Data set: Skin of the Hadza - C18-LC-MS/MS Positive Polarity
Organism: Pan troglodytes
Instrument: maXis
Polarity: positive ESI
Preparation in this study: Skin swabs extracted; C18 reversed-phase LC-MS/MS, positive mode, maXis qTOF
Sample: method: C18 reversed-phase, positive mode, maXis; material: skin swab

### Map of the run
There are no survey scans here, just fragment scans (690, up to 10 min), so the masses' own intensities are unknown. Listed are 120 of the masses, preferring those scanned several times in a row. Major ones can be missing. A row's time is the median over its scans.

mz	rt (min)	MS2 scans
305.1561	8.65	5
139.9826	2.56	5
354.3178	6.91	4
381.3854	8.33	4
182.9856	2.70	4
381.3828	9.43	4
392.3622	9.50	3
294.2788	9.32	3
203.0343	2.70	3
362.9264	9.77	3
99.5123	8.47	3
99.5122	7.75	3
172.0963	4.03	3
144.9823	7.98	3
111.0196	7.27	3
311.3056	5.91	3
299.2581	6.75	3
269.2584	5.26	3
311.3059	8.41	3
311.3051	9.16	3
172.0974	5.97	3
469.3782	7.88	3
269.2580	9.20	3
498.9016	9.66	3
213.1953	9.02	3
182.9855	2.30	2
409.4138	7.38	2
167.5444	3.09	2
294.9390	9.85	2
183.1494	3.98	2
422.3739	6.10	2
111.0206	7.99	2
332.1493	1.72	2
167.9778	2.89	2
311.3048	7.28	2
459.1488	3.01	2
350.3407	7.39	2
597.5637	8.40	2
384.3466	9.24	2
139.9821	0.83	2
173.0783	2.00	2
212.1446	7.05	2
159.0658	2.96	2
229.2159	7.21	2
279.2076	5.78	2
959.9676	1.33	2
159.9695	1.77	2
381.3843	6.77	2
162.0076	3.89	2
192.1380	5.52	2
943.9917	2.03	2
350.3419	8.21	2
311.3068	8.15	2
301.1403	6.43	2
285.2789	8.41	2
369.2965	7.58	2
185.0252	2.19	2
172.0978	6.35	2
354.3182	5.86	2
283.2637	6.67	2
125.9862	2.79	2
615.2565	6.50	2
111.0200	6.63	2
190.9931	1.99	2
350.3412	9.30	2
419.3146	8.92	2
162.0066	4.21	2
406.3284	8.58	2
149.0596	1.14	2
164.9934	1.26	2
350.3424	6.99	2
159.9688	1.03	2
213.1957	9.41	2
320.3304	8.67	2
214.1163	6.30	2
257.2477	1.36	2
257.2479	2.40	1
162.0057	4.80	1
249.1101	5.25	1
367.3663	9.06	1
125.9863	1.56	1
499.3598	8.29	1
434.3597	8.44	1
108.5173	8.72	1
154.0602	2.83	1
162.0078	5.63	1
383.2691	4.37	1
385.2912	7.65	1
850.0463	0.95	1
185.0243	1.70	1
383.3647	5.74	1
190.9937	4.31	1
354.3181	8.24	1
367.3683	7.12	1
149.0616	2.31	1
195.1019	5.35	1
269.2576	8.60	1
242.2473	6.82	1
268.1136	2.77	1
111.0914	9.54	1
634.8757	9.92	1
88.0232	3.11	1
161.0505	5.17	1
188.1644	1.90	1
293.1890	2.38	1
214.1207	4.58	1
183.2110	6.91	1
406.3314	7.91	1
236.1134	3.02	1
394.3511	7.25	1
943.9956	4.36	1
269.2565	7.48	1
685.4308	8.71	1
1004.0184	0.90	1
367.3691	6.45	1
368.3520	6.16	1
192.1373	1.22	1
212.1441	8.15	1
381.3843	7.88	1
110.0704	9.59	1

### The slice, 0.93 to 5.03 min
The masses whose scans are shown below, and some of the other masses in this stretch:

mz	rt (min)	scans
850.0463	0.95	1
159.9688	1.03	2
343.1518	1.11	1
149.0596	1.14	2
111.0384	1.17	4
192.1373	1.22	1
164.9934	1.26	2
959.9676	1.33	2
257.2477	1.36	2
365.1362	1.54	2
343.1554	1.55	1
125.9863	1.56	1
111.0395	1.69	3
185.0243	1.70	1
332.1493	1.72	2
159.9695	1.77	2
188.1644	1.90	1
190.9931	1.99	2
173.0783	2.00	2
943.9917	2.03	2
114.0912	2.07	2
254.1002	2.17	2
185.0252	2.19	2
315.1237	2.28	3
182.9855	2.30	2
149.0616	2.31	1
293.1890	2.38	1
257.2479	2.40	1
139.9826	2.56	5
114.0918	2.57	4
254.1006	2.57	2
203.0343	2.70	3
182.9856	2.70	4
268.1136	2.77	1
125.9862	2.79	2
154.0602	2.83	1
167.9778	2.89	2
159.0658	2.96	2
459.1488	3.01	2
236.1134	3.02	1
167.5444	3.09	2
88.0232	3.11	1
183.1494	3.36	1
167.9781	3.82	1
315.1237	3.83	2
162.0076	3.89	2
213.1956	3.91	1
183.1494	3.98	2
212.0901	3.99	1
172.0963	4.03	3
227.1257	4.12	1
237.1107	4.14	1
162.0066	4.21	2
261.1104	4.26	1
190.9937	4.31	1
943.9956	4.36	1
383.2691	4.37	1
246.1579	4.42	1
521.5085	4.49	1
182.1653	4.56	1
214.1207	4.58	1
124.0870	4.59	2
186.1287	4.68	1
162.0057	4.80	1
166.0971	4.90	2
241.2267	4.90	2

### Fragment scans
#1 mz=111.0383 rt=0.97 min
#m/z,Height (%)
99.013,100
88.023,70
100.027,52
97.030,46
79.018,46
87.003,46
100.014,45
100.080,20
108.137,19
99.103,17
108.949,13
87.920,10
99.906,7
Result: Not annotated.

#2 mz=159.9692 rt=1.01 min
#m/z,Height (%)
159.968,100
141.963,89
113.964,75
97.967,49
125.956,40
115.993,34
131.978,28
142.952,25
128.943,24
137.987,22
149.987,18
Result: Reads as inorganic or metal-containing ion. Confidence 0.80.

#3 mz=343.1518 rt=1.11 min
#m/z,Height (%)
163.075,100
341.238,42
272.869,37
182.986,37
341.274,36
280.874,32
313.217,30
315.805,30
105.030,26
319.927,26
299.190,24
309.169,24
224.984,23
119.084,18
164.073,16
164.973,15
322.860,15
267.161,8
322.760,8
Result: Best ion formula, uncertain: C20H23O5+. This scan alone may not settle the call. Much of the strong signal is not assigned to this ion.

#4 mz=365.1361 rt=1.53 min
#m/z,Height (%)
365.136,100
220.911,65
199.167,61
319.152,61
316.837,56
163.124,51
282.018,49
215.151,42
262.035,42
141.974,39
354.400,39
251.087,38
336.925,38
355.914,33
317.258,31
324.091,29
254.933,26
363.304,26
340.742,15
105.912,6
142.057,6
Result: Best ion formula, uncertain: C20H22NaO5+. Another ion of the same compound would help confirm this. Much of the strong signal is not assigned to this ion.

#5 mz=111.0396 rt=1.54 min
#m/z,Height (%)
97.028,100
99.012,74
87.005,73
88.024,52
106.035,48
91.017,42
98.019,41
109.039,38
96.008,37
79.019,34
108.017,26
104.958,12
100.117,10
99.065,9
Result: No annotation.

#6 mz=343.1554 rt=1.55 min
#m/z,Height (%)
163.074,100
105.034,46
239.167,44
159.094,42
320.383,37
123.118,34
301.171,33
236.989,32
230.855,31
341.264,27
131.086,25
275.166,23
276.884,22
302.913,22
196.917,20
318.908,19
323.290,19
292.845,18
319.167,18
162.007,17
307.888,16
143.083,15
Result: Best ion formula, uncertain: C20H23O5+. Much of the strong signal is not assigned to this ion.

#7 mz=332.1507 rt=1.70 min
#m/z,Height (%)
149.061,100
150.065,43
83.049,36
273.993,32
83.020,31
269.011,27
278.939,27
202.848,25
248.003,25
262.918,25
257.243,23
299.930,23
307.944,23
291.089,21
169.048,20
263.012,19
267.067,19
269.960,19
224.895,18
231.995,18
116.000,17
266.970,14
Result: Best ion formula, uncertain: C18H22NO5+. Much of the strong signal is not assigned to this ion.

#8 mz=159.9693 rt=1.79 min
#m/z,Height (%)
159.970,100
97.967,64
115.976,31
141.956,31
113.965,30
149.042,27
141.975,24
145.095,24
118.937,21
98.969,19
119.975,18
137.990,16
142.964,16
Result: Best ion formula, uncertain: C4H2NO4S+. This scan alone may not settle the call.

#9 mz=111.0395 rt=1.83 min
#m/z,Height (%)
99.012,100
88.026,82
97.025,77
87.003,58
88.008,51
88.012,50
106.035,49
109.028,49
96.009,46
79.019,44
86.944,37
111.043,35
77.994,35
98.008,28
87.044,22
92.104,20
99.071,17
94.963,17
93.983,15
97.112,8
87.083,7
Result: Unassigned.

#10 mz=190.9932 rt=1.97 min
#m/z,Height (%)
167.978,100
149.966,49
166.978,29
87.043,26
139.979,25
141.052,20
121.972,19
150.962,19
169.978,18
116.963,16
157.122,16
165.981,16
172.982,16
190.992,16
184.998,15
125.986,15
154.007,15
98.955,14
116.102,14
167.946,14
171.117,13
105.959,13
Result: Precursor loses H2O to 172.982.

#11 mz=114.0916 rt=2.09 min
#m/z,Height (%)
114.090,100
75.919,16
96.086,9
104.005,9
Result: Best ion formula, uncertain: C6H12NO+.

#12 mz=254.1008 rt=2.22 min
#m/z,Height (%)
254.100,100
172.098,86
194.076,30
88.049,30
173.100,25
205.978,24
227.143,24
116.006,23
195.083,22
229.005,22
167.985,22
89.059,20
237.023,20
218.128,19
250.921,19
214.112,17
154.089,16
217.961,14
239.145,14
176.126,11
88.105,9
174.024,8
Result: Best ion formula, uncertain: C10H17NNaO5+. Another ion of the same compound would help confirm this. Much of the strong signal is not assigned to this ion.

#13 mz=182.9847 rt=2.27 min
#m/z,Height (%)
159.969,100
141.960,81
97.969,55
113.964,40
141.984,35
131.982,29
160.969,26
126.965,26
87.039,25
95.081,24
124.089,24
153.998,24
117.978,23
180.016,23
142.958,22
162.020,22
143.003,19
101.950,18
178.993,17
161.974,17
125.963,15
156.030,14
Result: Reads as inorganic or metal-containing ion. This scan alone may not settle the call. Confidence 0.75.

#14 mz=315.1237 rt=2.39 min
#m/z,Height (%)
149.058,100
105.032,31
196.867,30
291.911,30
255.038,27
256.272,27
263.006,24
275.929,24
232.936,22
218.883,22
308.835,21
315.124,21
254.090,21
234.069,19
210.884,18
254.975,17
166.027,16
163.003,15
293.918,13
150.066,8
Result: Best ion formula, uncertain: C18H19O5+. Much of the strong signal is not assigned to this ion.

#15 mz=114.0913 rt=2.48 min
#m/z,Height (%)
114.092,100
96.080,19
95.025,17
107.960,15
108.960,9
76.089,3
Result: Ion C6H12NO+, likely [M+H]+ of C6H11NO; structure open.

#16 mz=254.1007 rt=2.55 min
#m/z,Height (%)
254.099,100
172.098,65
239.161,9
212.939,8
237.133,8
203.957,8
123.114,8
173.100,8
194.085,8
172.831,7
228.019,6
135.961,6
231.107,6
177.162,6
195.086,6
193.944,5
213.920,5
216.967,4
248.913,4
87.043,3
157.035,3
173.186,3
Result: Tentatively 2-[acetyl(2-acetyloxyethyl)amino]ethyl acetate, CC(=O)OCCN(CCOC(C)=O)C(C)=O (C10H17NO5, [M+Na]+). This scan alone may not settle the call. Confidence 0.55.
Assigned peaks: 172.098: C8H14NO3+ (C2H3NaO2 lost); 254.099: C10H17NNaO5+ (precursor)
Structure candidates for C10H17NO5 [M+Na]+, most likely first: 2-[acetyl(2-acetyloxyethyl)amino]ethyl acetate, CC(=O)OCCN(CCOC(C)=O)C(C)=O, p=0.55; none of these, p=0.45

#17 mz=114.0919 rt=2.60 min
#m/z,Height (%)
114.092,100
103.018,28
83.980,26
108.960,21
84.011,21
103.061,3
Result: Best ion formula, uncertain: C6H12NO+.

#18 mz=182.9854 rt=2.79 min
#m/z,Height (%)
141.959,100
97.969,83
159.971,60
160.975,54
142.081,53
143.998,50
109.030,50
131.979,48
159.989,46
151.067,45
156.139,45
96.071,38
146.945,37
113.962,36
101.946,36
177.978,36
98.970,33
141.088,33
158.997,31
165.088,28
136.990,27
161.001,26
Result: Reads as inorganic or metal-containing ion. This scan alone may not settle the call. Confidence 0.78.

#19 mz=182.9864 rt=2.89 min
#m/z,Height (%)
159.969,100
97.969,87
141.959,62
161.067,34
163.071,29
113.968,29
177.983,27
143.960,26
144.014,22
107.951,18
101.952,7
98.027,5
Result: Reads as inorganic or metal-containing ion. Confidence 0.80.

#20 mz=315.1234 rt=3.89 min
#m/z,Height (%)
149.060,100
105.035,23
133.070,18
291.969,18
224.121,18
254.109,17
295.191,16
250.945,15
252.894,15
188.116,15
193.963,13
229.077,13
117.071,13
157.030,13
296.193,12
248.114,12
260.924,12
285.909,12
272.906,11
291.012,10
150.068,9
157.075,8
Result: [M+H]+ of C18H18O5; a weak lead is Diethylene glycol dibenzoate, O=C(OCCOCCOC(=O)c1ccccc1)c1ccccc1 or something close to it.

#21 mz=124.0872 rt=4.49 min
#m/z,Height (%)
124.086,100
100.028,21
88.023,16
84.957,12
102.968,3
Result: Best ion formula, uncertain: C6H10N3+. This scan alone may not settle the call.

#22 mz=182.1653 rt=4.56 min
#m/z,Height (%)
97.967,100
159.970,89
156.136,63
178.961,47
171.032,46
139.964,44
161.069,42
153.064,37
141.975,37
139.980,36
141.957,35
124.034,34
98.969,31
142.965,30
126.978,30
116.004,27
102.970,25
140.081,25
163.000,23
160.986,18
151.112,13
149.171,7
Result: Best ion formula, uncertain: C10H20N3+. This scan alone may not settle the call. Much of the strong signal is not assigned to this ion.

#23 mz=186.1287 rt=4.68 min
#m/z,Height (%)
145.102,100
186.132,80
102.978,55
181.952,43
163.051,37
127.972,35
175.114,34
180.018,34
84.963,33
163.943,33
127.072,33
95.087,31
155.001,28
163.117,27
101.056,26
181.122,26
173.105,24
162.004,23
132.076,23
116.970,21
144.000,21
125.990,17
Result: Low-mass fragments fit 145.102 C11H13+, 95.087 C7H11+.

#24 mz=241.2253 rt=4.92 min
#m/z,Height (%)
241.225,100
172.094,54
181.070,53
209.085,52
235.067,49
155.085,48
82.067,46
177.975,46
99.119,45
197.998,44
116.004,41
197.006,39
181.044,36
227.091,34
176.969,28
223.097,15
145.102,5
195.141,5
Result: No annotation.

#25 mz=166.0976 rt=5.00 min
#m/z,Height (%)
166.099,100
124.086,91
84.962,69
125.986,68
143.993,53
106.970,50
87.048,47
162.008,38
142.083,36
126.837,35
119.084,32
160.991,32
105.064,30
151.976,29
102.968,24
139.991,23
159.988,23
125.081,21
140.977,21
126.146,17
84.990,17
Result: Best ion formula, uncertain: C8H12N3O+. This scan alone may not settle the call. Much of the strong signal is not assigned to this ion.

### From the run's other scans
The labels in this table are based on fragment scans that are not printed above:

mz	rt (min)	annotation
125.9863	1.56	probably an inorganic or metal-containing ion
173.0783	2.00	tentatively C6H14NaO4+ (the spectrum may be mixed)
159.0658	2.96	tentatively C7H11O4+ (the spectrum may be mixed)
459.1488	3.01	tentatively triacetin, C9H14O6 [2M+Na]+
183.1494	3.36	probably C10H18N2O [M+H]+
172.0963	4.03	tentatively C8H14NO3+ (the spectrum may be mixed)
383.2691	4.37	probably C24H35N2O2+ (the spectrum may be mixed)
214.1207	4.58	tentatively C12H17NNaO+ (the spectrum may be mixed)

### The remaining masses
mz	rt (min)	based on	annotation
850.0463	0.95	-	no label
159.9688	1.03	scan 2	probably an inorganic or metal-containing ion
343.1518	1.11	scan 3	tentatively C20H23O5+ (the spectrum may be mixed)
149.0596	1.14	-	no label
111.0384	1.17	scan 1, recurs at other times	no label (perhaps background, or a peak's tail)
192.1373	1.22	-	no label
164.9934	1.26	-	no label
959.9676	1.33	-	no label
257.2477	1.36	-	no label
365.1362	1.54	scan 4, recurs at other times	tentatively C20H22NaO5+ (the spectrum may be mixed) (perhaps background, or a peak's tail)
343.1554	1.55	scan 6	tentatively C20H23O5+ (the spectrum may be mixed)
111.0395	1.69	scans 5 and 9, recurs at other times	no label (perhaps background, or a peak's tail)
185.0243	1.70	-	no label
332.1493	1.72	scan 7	tentatively C18H22NO5+ (the spectrum may be mixed)
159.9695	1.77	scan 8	tentatively C4H2NO4S+
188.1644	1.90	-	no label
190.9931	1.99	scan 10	no label
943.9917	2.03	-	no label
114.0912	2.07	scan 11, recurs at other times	tentatively C6H12NO+ (perhaps background, or a peak's tail)
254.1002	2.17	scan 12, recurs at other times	tentatively C10H17NNaO5+ (the spectrum may be mixed) (perhaps background, or a peak's tail)
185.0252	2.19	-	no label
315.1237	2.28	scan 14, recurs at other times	tentatively C18H19O5+ (the spectrum may be mixed) (perhaps background, or a peak's tail)
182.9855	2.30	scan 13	probably an inorganic or metal-containing ion
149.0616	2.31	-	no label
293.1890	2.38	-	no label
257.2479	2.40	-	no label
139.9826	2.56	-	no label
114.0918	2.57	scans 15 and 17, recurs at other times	probably C6H11NO [M+H]+ (perhaps background, or a peak's tail)
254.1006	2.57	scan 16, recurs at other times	tentatively 2-[acetyl(2-acetyloxyethyl)amino]ethyl acetate, C10H17NO5 [M+Na]+, usually a lab contaminant (perhaps background, or a peak's tail)
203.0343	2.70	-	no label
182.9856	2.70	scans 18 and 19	probably an inorganic or metal-containing ion
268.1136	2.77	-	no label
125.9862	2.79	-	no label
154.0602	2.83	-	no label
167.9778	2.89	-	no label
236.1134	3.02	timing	probably [M+NH4]+ of the molecule that gives 459.1488 (tentatively triacetin)
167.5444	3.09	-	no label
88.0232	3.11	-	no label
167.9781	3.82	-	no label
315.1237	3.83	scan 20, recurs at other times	tentatively Diethylene glycol dibenzoate or an isomer, C18H18O5 [M+H]+, usually a lab contaminant (perhaps background, or a peak's tail)
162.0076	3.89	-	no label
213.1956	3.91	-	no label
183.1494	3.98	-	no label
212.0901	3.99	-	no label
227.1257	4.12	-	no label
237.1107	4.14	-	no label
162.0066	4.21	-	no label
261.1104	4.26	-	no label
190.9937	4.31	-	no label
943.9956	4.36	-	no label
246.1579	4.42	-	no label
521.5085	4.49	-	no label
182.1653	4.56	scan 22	tentatively C10H20N3+ (the spectrum may be mixed)
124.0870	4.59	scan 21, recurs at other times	tentatively C6H10N3+ (perhaps background, or a peak's tail)
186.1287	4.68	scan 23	no label
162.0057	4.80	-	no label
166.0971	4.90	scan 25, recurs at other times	tentatively C8H12N3O+ (the spectrum may be mixed) (perhaps background, or a peak's tail)
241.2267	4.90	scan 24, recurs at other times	no label (perhaps background, or a peak's tail)

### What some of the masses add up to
- At 3.01 min, 2 masses probably come from one molecule, tentatively triacetin (C9H14O6): 459.1488 [2M+Na]+ and 236.1134 [M+NH4]+.